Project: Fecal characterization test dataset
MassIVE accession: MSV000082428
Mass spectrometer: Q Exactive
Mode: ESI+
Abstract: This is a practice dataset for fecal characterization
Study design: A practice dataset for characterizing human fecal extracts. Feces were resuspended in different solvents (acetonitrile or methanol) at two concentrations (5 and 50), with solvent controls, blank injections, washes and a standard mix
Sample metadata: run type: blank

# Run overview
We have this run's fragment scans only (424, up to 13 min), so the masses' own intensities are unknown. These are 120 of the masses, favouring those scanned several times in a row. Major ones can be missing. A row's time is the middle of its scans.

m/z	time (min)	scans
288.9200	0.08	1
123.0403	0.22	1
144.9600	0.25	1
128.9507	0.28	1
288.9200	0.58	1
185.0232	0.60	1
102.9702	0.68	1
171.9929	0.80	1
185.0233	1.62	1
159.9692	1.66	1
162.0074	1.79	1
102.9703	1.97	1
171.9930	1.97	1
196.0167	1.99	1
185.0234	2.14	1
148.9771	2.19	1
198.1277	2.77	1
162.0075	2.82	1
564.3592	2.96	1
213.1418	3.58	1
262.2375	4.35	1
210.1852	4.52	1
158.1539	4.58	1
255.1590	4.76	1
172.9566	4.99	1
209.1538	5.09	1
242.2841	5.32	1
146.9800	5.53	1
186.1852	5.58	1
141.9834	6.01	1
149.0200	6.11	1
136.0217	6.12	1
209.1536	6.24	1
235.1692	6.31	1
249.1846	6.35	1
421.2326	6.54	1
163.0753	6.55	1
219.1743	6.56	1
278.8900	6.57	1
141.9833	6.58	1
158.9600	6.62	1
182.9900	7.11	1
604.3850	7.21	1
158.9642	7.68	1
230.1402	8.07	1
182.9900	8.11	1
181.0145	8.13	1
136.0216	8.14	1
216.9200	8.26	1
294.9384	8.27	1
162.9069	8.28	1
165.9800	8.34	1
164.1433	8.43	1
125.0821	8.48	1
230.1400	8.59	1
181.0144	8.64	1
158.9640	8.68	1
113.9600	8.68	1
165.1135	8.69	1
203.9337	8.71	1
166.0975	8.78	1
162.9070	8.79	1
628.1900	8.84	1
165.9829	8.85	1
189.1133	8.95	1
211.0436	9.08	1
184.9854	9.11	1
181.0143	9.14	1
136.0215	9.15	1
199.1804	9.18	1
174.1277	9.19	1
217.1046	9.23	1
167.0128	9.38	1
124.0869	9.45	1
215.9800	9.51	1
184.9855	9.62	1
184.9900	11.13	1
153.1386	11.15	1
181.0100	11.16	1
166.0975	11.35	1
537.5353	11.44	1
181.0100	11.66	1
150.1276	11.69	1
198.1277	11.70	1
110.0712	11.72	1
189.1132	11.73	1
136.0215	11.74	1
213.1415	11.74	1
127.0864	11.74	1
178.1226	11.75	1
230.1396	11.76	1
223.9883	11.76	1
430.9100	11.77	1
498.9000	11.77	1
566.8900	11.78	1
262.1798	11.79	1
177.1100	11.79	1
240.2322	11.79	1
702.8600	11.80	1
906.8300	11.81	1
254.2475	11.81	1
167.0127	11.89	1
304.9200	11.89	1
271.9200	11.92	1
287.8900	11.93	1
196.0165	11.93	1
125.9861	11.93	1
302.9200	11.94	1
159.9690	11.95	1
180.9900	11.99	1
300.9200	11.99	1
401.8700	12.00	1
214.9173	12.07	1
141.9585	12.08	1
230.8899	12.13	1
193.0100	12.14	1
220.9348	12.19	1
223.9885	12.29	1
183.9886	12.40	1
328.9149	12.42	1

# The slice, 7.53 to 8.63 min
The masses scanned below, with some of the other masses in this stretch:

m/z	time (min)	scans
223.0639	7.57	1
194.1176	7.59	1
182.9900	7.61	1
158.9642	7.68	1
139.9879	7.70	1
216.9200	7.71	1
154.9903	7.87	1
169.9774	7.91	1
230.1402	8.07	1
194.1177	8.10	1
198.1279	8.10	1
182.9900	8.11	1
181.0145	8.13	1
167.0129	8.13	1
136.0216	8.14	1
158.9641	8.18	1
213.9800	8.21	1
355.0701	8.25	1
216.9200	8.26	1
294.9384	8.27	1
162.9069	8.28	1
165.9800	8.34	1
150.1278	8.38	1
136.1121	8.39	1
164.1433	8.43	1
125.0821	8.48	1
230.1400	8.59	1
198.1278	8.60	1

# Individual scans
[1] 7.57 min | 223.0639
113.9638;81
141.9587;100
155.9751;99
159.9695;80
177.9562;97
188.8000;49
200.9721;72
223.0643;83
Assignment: Likely inorganic or metal-containing ion. Estimated probability 0.80.

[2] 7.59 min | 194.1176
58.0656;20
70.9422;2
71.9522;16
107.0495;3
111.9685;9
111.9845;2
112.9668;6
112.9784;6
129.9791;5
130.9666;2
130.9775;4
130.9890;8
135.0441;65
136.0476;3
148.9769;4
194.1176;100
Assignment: Ion C11H16NO2+, likely [M]+ of C11H16NO2; structure open. Estimated probability 0.81.
Candidates for C11H16NO2 [M]+, with the chance of each: (4-carboxyphenyl)methyl-trimethylazanium, C[N+](C)(C)Cc1ccc(C(=O)O)cc1: 48%; (3-carboxyphenyl)methyl-trimethylazanium, C[N+](C)(C)Cc1cccc(C(=O)O)c1: 3%; not listed: 49%
Peak formulas, by exact mass: m/z 194.1176 C11H16NO2+ precursor; m/z 135.0441 C8H7O2+ (C3H9N lost); m/z 107.0495 C7H7O+ (C4H9NO lost); m/z 58.0656 C3H8N+

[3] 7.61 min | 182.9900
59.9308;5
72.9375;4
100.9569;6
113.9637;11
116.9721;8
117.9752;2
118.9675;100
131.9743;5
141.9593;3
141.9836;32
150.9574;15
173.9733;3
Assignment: Likely inorganic or metal-containing ion. Estimated probability 0.80.

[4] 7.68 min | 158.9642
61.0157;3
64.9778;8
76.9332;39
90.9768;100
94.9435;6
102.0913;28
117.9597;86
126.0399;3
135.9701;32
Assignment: Likely salt cluster ion. Estimated probability 0.80.

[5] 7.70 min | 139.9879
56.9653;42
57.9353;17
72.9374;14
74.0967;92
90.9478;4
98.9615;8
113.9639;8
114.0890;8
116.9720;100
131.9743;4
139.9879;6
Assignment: Likely inorganic or metal-containing ion. Estimated probability 0.80.

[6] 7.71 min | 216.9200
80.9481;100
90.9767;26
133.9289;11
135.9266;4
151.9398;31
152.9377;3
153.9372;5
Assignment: Likely inorganic or metal-containing ion. Estimated probability 0.80.

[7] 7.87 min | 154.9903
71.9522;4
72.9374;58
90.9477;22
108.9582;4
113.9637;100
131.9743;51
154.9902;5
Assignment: Likely inorganic or metal-containing ion. Estimated probability 0.80.

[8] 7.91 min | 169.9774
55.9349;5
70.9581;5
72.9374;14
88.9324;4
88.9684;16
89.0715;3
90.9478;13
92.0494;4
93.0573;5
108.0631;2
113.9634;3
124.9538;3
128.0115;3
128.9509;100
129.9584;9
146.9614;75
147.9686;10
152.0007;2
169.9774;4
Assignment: Likely inorganic or metal-containing ion. Estimated probability 0.80.

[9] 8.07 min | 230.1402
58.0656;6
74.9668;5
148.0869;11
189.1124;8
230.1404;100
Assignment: Ion formula probably C12H16N5+. This spectrum alone may not be enough to confirm it. Estimated probability 0.67.
Peak formulas, by exact mass: m/z 230.1404 C12H16N5+ precursor; m/z 189.1124 C10H13N4+ (C2H3N lost); m/z 148.0869 C8H10N3+ (C4H6N2 lost); m/z 58.0656 C3H8N+

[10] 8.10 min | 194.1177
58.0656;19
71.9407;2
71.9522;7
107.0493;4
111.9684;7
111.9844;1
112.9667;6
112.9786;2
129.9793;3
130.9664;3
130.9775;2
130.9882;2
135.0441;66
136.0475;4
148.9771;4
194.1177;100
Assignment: Ion C11H16NO2+, likely [M]+ of C11H16NO2; structure open. Estimated probability 0.74.
Candidates for C11H16NO2 [M]+, with the chance of each: (4-carboxyphenyl)methyl-trimethylazanium, C[N+](C)(C)Cc1ccc(C(=O)O)cc1: 47%; not listed: 53%
Peak formulas, by exact mass: m/z 194.1177 C11H16NO2+ precursor; m/z 135.0441 C8H7O2+ (C3H9N lost); m/z 107.0493 C7H7O+ (C4H9NO lost); m/z 58.0656 C3H8N+

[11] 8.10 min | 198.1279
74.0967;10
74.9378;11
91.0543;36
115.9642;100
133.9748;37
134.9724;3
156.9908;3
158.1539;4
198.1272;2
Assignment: The ion is C14H16N+. Some main peaks are unassigned, so the spectrum may be mixed.

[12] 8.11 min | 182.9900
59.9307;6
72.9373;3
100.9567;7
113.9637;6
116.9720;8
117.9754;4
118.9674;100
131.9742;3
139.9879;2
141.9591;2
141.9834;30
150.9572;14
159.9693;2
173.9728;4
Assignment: Likely inorganic or metal-containing ion. Estimated probability 0.80.

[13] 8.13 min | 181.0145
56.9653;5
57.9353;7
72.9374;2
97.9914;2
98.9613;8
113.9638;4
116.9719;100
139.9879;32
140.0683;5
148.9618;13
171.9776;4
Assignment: Likely inorganic or metal-containing ion. Estimated probability 0.80.

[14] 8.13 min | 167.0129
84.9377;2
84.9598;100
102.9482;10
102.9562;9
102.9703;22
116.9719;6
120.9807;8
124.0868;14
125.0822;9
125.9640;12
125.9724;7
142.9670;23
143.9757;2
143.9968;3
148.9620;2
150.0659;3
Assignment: Likely inorganic or metal-containing ion. Estimated probability 0.80.

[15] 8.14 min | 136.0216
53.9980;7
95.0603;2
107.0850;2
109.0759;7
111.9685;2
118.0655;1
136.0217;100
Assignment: Unknown.

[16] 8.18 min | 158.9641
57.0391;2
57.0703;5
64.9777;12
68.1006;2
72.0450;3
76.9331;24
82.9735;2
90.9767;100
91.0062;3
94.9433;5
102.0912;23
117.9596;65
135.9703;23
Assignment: Likely salt cluster ion. Estimated probability 0.80.

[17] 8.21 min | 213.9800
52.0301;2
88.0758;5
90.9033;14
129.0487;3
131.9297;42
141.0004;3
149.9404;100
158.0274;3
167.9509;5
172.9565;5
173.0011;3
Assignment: Likely inorganic or metal-containing ion. Estimated probability 0.80.

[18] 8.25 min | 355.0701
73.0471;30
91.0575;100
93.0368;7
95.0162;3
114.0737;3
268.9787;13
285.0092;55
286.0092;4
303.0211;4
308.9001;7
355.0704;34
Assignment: Likely siloxane background ion. Estimated probability 0.95.

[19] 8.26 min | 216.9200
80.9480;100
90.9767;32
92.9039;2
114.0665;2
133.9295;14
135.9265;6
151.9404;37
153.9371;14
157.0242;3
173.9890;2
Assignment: Likely inorganic or metal-containing ion. Estimated probability 0.80.

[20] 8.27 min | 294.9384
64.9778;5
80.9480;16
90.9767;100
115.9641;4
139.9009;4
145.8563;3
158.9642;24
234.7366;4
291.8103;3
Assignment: Likely salt cluster ion. Estimated probability 0.80.

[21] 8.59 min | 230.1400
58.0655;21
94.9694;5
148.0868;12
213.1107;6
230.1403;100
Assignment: Ion C12H16N5+, likely [M+H]+ of C12H15N5; structure open. Estimated probability 0.90.
Candidates for C12H15N5 [M+H]+, with the chance of each: CN1CCN=C1Nc1cccc2nn(C)cc12 (in silico): 10%; Cc1c(NC2=NCCN2C)ccc2[nH]cnc12 (in silico): 6%; Cc1cc(C)nc(C(C#N)=C2NCCCN2)n1: 4%; not listed: 80%
Peak formulas, by exact mass: m/z 230.1403 C12H16N5+ precursor; m/z 148.0868 C8H10N3+ (C4H6N2 lost); m/z 58.0655 C3H8N+

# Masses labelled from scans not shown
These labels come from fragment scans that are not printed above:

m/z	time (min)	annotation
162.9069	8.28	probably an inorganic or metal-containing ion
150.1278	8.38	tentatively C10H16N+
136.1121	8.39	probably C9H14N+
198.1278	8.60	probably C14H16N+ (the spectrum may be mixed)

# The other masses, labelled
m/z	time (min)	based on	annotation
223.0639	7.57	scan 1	probably an inorganic or metal-containing ion
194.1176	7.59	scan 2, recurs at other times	probably C11H16NO2 [M]+ (perhaps background, or a peak's tail)
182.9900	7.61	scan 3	probably an inorganic or metal-containing ion
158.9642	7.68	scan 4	probably a salt cluster ion
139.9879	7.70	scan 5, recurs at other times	probably an inorganic or metal-containing ion (perhaps background, or a peak's tail)
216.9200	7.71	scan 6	probably an inorganic or metal-containing ion
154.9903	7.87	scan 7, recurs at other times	probably an inorganic or metal-containing ion (perhaps background, or a peak's tail)
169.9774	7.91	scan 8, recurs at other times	probably an inorganic or metal-containing ion (perhaps background, or a peak's tail)
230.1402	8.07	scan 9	tentatively C12H16N5+
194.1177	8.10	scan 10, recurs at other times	probably C11H16NO2 [M]+ (perhaps background, or a peak's tail)
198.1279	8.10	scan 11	probably C14H16N+ (the spectrum may be mixed)
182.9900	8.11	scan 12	probably an inorganic or metal-containing ion
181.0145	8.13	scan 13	probably an inorganic or metal-containing ion
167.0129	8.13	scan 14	probably an inorganic or metal-containing ion
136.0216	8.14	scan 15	not assigned
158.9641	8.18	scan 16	probably a salt cluster ion
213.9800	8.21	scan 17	probably an inorganic or metal-containing ion
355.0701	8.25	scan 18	probably a siloxane background ion
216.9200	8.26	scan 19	probably an inorganic or metal-containing ion
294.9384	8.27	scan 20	probably a salt cluster ion
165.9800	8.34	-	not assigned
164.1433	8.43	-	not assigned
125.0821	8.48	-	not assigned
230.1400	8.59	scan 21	probably C12H15N5 [M+H]+